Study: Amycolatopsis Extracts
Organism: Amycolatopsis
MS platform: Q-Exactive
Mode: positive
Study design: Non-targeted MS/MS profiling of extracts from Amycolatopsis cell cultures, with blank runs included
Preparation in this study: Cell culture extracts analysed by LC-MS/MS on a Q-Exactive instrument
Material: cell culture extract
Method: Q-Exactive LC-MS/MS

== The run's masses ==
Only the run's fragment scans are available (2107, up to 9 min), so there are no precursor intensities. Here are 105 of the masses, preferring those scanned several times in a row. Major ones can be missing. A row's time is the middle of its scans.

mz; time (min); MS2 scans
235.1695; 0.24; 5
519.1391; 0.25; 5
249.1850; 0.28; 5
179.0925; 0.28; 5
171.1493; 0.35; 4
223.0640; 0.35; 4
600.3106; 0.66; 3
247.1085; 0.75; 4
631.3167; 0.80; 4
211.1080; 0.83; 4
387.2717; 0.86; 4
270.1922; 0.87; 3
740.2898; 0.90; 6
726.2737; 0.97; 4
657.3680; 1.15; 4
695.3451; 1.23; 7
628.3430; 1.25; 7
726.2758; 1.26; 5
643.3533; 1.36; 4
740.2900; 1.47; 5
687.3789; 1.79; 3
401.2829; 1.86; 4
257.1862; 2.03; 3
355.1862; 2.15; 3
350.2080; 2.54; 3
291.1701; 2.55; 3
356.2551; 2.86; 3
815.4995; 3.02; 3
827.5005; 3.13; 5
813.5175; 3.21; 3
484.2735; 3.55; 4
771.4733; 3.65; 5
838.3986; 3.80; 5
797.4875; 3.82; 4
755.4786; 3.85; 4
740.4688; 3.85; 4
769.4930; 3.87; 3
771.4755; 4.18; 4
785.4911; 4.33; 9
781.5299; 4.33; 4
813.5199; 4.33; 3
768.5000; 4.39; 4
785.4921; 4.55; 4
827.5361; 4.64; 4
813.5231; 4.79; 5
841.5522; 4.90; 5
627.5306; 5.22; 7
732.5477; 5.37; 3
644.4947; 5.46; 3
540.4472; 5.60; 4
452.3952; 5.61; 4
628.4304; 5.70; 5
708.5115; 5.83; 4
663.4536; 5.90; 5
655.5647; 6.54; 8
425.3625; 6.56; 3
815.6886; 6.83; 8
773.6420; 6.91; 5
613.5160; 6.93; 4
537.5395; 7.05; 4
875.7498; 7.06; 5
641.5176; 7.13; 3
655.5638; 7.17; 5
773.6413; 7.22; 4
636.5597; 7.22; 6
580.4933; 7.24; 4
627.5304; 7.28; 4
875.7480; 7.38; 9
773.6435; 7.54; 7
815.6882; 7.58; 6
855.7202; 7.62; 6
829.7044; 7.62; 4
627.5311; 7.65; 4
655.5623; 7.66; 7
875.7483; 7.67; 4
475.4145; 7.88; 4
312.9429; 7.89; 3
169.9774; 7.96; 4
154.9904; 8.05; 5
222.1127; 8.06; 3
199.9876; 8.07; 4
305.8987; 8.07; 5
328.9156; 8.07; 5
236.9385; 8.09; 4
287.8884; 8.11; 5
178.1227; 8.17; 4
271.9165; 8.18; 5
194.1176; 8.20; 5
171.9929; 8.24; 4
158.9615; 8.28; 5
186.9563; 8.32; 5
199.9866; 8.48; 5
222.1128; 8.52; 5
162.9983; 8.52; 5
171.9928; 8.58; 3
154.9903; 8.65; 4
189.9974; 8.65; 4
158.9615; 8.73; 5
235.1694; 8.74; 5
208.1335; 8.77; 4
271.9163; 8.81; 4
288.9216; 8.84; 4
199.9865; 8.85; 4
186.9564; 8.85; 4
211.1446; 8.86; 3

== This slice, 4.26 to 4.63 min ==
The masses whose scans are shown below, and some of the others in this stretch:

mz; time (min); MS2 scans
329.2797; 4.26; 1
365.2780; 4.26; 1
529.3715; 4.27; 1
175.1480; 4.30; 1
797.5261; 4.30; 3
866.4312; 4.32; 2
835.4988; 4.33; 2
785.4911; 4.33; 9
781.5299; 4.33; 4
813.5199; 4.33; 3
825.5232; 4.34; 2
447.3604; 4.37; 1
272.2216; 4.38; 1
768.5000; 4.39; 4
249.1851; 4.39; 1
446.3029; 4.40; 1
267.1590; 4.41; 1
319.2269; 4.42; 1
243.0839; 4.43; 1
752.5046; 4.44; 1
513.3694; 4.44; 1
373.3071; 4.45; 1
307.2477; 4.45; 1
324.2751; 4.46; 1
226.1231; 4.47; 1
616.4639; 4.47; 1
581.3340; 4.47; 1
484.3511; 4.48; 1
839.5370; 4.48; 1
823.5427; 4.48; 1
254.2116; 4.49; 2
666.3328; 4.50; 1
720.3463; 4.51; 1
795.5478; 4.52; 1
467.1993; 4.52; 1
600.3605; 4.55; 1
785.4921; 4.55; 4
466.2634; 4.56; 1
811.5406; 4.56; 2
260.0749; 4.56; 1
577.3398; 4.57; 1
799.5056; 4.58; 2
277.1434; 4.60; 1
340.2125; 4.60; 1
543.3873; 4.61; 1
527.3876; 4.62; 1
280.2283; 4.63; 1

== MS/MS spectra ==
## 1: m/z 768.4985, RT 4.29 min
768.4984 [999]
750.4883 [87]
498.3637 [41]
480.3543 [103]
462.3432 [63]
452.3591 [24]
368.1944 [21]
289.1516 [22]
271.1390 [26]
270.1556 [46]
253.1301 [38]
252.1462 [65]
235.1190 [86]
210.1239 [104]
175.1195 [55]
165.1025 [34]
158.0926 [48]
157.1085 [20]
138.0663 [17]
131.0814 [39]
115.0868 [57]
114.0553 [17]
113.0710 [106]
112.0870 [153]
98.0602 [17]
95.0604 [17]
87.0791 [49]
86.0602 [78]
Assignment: Mass differences fit H2O to 750.4883. By mass alone: 131.0814 C5H11N2O2+, 115.0868 C5H11N2O+, 114.0553 C5H8NO2+, 113.0710 C5H9N2O+, 95.0604 C5H7N2+, 86.0602 C4H8NO+. No confident formula. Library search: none.

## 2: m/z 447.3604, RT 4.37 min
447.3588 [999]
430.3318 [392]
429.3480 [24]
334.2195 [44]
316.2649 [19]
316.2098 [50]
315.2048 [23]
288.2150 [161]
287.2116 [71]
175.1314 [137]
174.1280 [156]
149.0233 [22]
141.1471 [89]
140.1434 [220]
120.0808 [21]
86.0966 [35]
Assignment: By mass alone: 174.1280 C12H16N+, 140.1434 C9H18N+, 120.0808 C8H10N+, 86.0966 C5H12N+. No confident formula. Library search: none.

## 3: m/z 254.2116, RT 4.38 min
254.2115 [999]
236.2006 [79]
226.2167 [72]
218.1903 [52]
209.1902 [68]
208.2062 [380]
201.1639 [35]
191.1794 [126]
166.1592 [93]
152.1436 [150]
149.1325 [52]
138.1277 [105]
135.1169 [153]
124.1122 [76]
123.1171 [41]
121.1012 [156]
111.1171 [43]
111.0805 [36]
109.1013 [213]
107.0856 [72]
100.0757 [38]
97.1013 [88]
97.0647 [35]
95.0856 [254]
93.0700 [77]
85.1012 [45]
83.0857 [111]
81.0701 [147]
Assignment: Ion formula C15H28NO2+; adduct and structure open. Confidence 0.99.
Annotated peaks: 81.0701 C6H9+ loss of C9H19NO2; 83.0857 C6H11+ loss of C9H17NO2; 85.1012 C6H13+ loss of C9H15NO2; 93.0700 C7H9+ loss of C8H19NO2; 95.0856 C7H11+ loss of C8H17NO2; 97.0647 C6H9O+ loss of C9H19NO; 97.1013 C7H13+ loss of C8H15NO2; 100.0757 C5H10NO+ loss of C10H18O; 107.0856 C8H11+ loss of C7H17NO2; 109.1013 C8H13+ loss of C7H15NO2; 111.0805 C7H11O+ loss of C8H17NO; 111.1171 C8H15+ loss of C7H13NO2; 121.1012 C9H13+ loss of C6H15NO2; 123.1171 C9H15+ loss of C6H13NO2; 124.1122 C8H14N+ loss of C7H14O2; 135.1169 C10H15+ loss of C5H13NO2; 138.1277 C9H16N+ loss of C6H12O2; 149.1325 C11H17+ loss of C4H11NO2; 152.1436 C10H18N+ loss of C5H10O2; 166.1592 C11H20N+ loss of C4H8O2; 191.1794 C14H23+ loss of CH5NO2; 201.1639 C15H21+ loss of 2 H2O + NH3; 208.2062 C14H26N+ loss of CH2O2; 209.1902 C14H25O+ loss of CH3NO; 218.1903 C15H24N+ loss of 2 H2O; 226.2167 C14H28NO+ loss of CO; 236.2006 C15H26NO+ loss of H2O; 254.2115 precursor

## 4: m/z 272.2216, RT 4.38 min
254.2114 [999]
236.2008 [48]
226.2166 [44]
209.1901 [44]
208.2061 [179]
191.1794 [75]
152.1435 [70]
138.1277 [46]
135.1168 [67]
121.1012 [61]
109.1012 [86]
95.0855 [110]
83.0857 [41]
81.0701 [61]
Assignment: Ion C15H30NO3+, likely [M+H]+ of C15H29NO3; structure open. Confidence 0.98.
Possible structures for C15H29NO3 [M+H]+ (probability): 15-amino-15-oxopentadecanoic acid, NC(=O)CCCCCCCCCCCCCC(=O)O (in silico) (0.16); something else (0.84)
Annotated peaks: 81.0701 C6H9+ loss of C9H21NO3; 83.0857 C6H11+ loss of C9H19NO3; 95.0855 C7H11+ loss of C8H19NO3; 109.1012 C8H13+ loss of C7H17NO3; 121.1012 C9H13+; 135.1168 C10H15+; 138.1277 C9H16N+ loss of C6H14O3; 152.1435 C10H18N+ loss of C5H12O3; 191.1794 C14H23+; 208.2061 C14H26N+ loss of CH2O2 + H2O; 209.1901 C14H25O+ loss of CH5NO2; 226.2166 C14H28NO+ loss of CH2O2; 236.2008 C15H26NO+ loss of 2 H2O; 254.2114 C15H28NO2+ loss of H2O

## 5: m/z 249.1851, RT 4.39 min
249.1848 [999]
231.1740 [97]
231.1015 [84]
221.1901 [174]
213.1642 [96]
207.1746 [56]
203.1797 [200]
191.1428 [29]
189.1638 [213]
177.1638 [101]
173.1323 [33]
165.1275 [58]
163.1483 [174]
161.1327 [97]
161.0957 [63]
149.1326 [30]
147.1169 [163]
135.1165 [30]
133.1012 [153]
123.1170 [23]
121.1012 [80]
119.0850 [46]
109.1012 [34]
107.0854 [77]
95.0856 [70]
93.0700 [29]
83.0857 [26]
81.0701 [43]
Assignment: Ion formula C16H25O2+; adduct and structure open. Confidence 1.00.
Annotated peaks: 81.0701 C6H9+ loss of C10H16O2; 83.0857 C6H11+ loss of C10H14O2; 93.0700 C7H9+ loss of C9H16O2; 95.0856 C7H11+ loss of C9H14O2; 107.0854 C8H11+ loss of C8H14O2; 109.1012 C8H13+ loss of C8H12O2; 119.0850 C9H11+ loss of C7H14O2; 121.1012 C9H13+ loss of C7H12O2; 123.1170 C9H15+ loss of C7H10O2; 133.1012 C10H13+ loss of C6H12O2; 135.1165 C10H15+ loss of C6H10O2; 147.1169 C11H15+ loss of C5H10O2; 149.1326 C11H17+ loss of C5H8O2; 161.0957 C11H13O+ loss of C5H12O; 161.1327 C12H17+ loss of C4H8O2; 163.1483 C12H19+ loss of C4H6O2; 165.1275 C11H17O+ loss of C5H8O; 173.1323 C13H17+ loss of C3H8O2; 177.1638 C13H21+ loss of C3H4O2; 189.1638 C14H21+ loss of C2H4O2; 191.1428 C13H19O+ loss of C3H6O; 203.1797 C15H23+ loss of CH2O2; 207.1746 C14H23O+ loss of C2H2O; 213.1642 C16H21+ loss of 2 H2O; 221.1901 C15H25O+ loss of CO; 231.1740 C16H23O+ loss of H2O; 249.1848 precursor

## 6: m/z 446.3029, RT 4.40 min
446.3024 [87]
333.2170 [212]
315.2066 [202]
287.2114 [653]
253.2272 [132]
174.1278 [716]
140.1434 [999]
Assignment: Best ion formula, uncertain: C25H40N3O4+. Confidence 0.85. Class: Carboxylic acids and derivatives.
Annotated peaks: 140.1434 C9H18N+; 174.1278 C12H16N+; 253.2272 C15H29N2O+ loss of C10H11NO3; 287.2114 C18H27N2O+ loss of C7H13NO3; 315.2066 C19H27N2O2+ loss of C6H13NO2; 333.2170 C19H29N2O3+ loss of C6H11NO; 446.3024 precursor

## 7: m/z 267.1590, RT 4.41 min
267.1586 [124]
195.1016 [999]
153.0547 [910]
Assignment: Ion C15H23O4+, likely [M+H]+ of C15H22O4; structure open. Confidence 0.79.
Annotated peaks: 153.0547 C8H9O3+ loss of C7H14O; 195.1016 C11H15O3+ loss of C4H8O; 267.1586 precursor

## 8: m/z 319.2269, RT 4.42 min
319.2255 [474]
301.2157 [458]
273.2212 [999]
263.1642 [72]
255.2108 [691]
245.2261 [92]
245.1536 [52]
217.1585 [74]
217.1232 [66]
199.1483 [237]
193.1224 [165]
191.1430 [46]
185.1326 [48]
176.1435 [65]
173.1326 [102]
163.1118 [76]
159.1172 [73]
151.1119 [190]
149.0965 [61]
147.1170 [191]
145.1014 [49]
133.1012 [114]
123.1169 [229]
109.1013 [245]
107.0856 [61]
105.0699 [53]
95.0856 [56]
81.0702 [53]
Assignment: Ion C20H31O3+, likely [M+H]+ of C20H30O3; structure open. Confidence 0.81. Class: Prenol lipids.
Possible structures (probability): Isosteviol, CC12CCC3C(CCC4C(C)(C(=O)O)CCCC34C)(CC1=O)C2 as [M+H]+ (0.12); Steviol, C=C1CC23CCC4C(C)(C(=O)O)CCCC4(C)C2CCC1(O)C3 as [M+H]+ (0.09); C=C1CCC2C(C)(C(=O)O)CCCC2(C)C1CCC(=CCO)CO as [M+H-H2O]+ (0.07); CC(C)C1=CC2(O)CCC3C(C)(C)CCCC34C(=O)OC24CC1 as [M+H]+ (0.05); something else (0.67)
Annotated peaks: 81.0702 C6H9+; 95.0856 C7H11+; 105.0699 C8H9+; 107.0856 C8H11+; 109.1013 C8H13+; 123.1169 C9H15+ loss of C11H16O3; 133.1012 C10H13+ loss of C10H18O3; 145.1014 C11H13+ loss of C9H18O3; 147.1170 C11H15+ loss of C9H16O3; 149.0965 C10H13O+ loss of C10H18O2; 151.1119 C10H15O+ loss of C10H16O2; 159.1172 C12H15+ loss of C8H16O3; 163.1118 C11H15O+ loss of C9H16O2; 173.1326 C13H17+ loss of C7H14O3; 185.1326 C14H17+ loss of C6H14O3; 191.1430 C13H19O+ loss of C7H12O2; 193.1224 C12H17O2+ loss of C8H14O; 199.1483 C15H19+ loss of C5H12O3; 217.1232 C14H17O2+ loss of C6H14O; 217.1585 C15H21O+ loss of C5H10O2; 245.1536 C16H21O2+ loss of C4H10O; 245.2261 C18H29+ loss of C2H2O3; 255.2108 C19H27+ loss of CH2O2 + H2O; 263.1642 C16H23O3+ loss of C4H8; 273.2212 C19H29O+ loss of CH2O2; 301.2157 C20H29O2+ loss of H2O; 319.2255 precursor

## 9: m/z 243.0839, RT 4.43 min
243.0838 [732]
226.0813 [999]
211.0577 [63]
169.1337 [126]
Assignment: Ion C15H15OS+, likely [M+H]+ of C15H14OS; structure open. Confidence 0.88.
Possible structures for C15H14OS [M+H]+ (probability): 9,9-dimethylthioxanthene 10-oxide, CC1(C)c2ccccc2S(=O)c2ccccc21 (0.10); 2,7-dimethyl-9H-thioxanthene 10-oxide, Cc1ccc2c(c1)Cc1cc(C)ccc1S2=O (0.07); 2-ethyl-8-methyldibenzothiophene 5-oxide, CCc1ccc2c(c1)-c1cc(C)ccc1S2=O (0.04); 1,2-dimethyl-9H-thioxanthene 10-oxide, Cc1ccc2c(c1C)Cc1ccccc1S2=O (0.04); something else (0.75)
Annotated peaks: 211.0577 C14H11S+ loss of CH4O; 226.0813 C15H14S+•; 243.0838 precursor

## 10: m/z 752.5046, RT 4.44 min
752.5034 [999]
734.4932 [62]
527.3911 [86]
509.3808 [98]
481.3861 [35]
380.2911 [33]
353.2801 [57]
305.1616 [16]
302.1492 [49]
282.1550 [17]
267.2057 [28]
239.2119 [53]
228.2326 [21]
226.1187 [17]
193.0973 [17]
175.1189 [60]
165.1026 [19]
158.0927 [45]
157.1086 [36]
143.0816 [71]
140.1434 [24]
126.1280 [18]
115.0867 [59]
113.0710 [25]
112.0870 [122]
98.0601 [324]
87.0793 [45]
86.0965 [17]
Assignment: Mass differences fit H2O to 734.4932. By mass alone: 165.1026 C9H13N2O+, 143.0816 C6H11N2O2+, 140.1434 C9H18N+, 126.1280 C8H16N+, 115.0867 C5H11N2O+, 113.0710 C5H9N2O+, 86.0965 C5H12N+. No confident formula. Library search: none.

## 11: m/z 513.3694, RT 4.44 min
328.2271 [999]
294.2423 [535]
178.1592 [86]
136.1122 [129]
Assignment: By mass alone: 136.1122 C9H14N+. Tentative formulas, best first: C31H49N2O4+ 0.48. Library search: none.

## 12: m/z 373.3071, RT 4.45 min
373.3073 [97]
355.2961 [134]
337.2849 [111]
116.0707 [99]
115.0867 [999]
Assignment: Ion C20H41N2O4+, likely [M+H]+ of C20H40N2O4; structure open. Confidence 1.00. Class: Carboxylic acids and derivatives.
Annotated peaks: 115.0867 C5H11N2O+; 116.0707 C5H10NO2+; 337.2849 C20H37N2O2+ loss of 2 H2O; 355.2961 C20H39N2O3+ loss of H2O; 373.3073 precursor

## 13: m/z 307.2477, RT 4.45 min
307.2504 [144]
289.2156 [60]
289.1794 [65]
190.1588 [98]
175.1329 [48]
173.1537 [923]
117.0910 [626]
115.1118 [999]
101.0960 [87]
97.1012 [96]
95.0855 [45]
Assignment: Ion C16H35O5+, likely [M+H]+ of C16H34O5; structure open. Confidence 0.99. Class: Organooxygen compounds.
Annotated peaks: 95.0855 C7H11+; 97.1012 C7H13+; 101.0960 C6H13O+; 115.1118 C7H15O+ loss of C9H20O4; 117.0910 C6H13O2+ loss of C10H22O3; 173.1537 C10H21O2+ loss of C6H14O3; 175.1329 C9H19O3+ loss of C7H16O2; 307.2504 precursor

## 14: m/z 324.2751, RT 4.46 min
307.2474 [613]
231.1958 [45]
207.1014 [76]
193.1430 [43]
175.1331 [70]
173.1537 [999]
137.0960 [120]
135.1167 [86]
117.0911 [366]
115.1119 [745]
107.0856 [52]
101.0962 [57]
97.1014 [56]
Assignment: Appears at about the same time as scan 13, and together they fit one molecule, C16H34O5, as [M+H]+ there and [M+NH4]+ here. So this ion is probably C16H38NO5+.
Possible structures for C16H34O5 [M+NH4]+ (probability): CCCCOCC(C)OCC(C)OCC(C)OCC(C)O (0.45); 3-[3-[3-(3-butoxypropoxy)propoxy]propoxy]propan-1-ol, CCCCOCCCOCCCOCCCOCCCO (0.16); 2-[2-[2-(2-butoxypropoxy)propoxy]propoxy]propan-1-ol, CCCCOC(C)COC(C)COC(C)COC(C)CO (0.04); something else (0.35)
Annotated peaks: 97.1014 C7H13+; 101.0962 C6H13O+; 107.0856 C8H11+; 115.1119 C7H15O+; 117.0911 C6H13O2+; 135.1167 C10H15+; 137.0960 C9H13O+; 173.1537 C10H21O2+; 175.1331 C9H19O3+; 193.1430 C9H21O4+ loss of C7H17NO; 231.1958 C13H27O3+; 307.2474 C16H35O5+ loss of NH3

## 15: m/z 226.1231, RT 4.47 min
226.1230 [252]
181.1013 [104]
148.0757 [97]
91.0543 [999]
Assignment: Ion formula C15H16NO+; adduct and structure open. Confidence 1.00.
Annotated peaks: 91.0543 C7H7+ loss of C8H9NO; 148.0757 C9H10NO+ loss of C6H6; 181.1013 C14H13+ loss of CH3NO; 226.1230 precursor

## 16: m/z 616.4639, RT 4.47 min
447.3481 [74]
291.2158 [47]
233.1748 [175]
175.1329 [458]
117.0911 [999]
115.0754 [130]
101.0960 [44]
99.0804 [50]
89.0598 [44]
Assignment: [M+NH4]+ of C30H62O11: PPG (10), CC(O)COC(C)COC(C)COC(C)COC(C)COC(C)COC(C)COC(C)COC(C)COC(C)CO, or an isomer much like it. Confidence 0.95. Class: Organooxygen compounds.
Possible structures for C30H62O11 [M+NH4]+ (probability): PPG (10), CC(O)COC(C)COC(C)COC(C)COC(C)COC(C)COC(C)COC(C)COC(C)COC(C)CO (0.48); CC(O)COC(C)COC(C)COC(C)COC(C)COCC(C)OCC(C)OCC(C)OCC(C)OCC(C)O (0.10); something else (0.42)
Annotated peaks: 89.0598 C4H9O2+; 99.0804 C6H11O+; 101.0960 C6H13O+; 115.0754 C6H11O2+; 117.0911 C6H13O2+; 175.1329 C9H19O3+; 233.1748 C12H25O4+; 291.2158 C15H31O5+

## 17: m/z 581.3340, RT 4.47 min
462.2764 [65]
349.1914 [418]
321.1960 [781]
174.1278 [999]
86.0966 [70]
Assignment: By mass alone: 174.1278 C12H16N+, 86.0966 C5H12N+. Tentative formulas, best first: C30H50N2O7P+ 0.15. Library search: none.

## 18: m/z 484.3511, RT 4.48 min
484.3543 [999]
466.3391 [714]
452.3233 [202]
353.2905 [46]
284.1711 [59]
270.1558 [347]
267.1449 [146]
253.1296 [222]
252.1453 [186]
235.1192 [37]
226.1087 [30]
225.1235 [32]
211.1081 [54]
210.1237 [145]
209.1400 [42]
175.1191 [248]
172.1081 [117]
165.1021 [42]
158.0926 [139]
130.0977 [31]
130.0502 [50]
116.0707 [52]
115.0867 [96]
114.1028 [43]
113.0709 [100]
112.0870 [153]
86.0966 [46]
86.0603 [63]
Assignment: Mass differences fit H2O to 466.3391, CH4O to 452.3233. By mass alone: 130.0502 C5H8NO3+, 116.0707 C5H10NO2+, 115.0867 C5H11N2O+, 113.0709 C5H9N2O+, 86.0966 C5H12N+, 86.0603 C4H8NO+. Tentative formulas, best first: C24H46N5O5+ 0.14. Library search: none.

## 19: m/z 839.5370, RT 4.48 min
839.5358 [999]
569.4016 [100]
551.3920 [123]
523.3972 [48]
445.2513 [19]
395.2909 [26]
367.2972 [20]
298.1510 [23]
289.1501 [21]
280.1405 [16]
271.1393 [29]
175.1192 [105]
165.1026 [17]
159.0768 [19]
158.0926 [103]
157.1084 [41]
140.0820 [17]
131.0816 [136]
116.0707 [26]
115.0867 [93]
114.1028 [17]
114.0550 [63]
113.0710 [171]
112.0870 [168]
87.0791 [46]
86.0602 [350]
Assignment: By mass alone: 131.0816 C5H11N2O2+, 116.0707 C5H10NO2+, 115.0867 C5H11N2O+, 114.0550 C5H8NO2+, 113.0710 C5H9N2O+, 86.0602 C4H8NO+. No confident formula. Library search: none.

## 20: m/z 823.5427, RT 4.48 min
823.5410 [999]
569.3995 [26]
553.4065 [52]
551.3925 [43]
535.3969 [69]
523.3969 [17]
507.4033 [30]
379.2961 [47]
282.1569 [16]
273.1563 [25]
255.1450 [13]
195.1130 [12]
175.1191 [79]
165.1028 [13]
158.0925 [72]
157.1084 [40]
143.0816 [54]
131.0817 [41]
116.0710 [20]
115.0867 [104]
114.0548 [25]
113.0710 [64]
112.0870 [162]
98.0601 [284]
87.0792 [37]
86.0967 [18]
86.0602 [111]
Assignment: By mass alone: 143.0816 C6H11N2O2+, 116.0710 C5H10NO2+, 115.0867 C5H11N2O+, 114.0548 C5H8NO2+, 113.0710 C5H9N2O+, 86.0967 C5H12N+, 86.0602 C4H8NO+. No confident formula. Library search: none.

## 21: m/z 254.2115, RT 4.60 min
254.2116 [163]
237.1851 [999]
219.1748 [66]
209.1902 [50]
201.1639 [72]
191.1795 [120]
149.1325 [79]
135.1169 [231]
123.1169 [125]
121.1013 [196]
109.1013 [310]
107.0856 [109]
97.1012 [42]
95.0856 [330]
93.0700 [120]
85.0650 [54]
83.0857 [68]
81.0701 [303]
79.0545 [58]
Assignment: Ion formula C15H28NO2+; adduct and structure open. Confidence 0.97.
Annotated peaks: 79.0545 C6H7+ loss of C9H21NO2; 81.0701 C6H9+ loss of C9H19NO2; 83.0857 C6H11+ loss of C9H17NO2; 85.0650 C5H9O+ loss of C10H19NO; 93.0700 C7H9+ loss of C8H19NO2; 95.0856 C7H11+ loss of C8H17NO2; 97.1012 C7H13+ loss of C8H15NO2; 107.0856 C8H11+ loss of C7H17NO2; 109.1013 C8H13+ loss of C7H15NO2; 121.1013 C9H13+ loss of C6H15NO2; 123.1169 C9H15+ loss of C6H13NO2; 135.1169 C10H15+ loss of C5H13NO2; 149.1325 C11H17+ loss of C4H11NO2; 191.1795 C14H23+ loss of CH5NO2; 201.1639 C15H21+ loss of 2 H2O + NH3; 209.1902 C14H25O+ loss of CH3NO; 219.1748 C15H23O+ loss of H2O + NH3; 237.1851 C15H25O2+ loss of NH3; 254.2116 precursor

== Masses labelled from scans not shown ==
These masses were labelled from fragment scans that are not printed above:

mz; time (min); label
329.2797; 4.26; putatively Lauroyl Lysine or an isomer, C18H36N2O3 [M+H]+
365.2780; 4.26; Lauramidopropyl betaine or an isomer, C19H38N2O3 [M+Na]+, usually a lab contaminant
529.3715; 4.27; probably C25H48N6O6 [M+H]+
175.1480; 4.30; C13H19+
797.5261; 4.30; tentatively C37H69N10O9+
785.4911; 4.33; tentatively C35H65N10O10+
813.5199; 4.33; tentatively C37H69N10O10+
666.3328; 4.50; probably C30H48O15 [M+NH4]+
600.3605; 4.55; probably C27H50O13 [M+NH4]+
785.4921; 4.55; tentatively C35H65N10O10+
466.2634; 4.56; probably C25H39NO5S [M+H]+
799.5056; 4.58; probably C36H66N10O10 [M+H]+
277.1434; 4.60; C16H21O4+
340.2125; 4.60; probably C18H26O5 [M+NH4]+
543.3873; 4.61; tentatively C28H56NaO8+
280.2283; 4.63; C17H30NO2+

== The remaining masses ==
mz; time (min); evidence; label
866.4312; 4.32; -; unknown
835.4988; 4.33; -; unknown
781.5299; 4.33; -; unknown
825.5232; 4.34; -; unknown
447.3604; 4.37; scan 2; unknown
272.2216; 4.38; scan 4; probably C15H29NO3 [M+H]+
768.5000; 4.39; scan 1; unknown
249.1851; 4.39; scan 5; C16H25O2+
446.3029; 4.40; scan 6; tentatively C25H40N3O4+
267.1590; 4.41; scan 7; probably C15H22O4 [M+H]+
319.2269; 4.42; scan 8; probably C20H30O3 [M+H]+
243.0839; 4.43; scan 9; probably C15H14OS [M+H]+
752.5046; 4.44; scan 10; unknown
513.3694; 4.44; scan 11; unknown
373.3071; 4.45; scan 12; probably C20H40N2O4 [M+H]+
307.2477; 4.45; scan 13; probably C16H34O5 [M+H]+
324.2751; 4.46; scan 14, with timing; probably [M+NH4]+ of the molecule that gives 307.2477 (C16H34O5)
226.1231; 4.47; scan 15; C15H16NO+
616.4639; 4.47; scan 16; PPG (10) or an isomer, C30H62O11 [M+NH4]+, usually a lab contaminant
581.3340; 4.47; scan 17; unknown
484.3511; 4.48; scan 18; unknown
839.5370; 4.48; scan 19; unknown
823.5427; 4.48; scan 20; unknown
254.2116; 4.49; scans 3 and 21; C15H28NO2+
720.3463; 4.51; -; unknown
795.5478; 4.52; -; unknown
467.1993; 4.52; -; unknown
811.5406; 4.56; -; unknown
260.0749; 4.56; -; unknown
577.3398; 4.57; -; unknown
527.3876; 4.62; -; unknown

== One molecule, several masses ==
- At 4.45 min, 2 masses probably come from one molecule, C16H34O5: 307.2477 [M+H]+ and 324.2751 [M+NH4]+.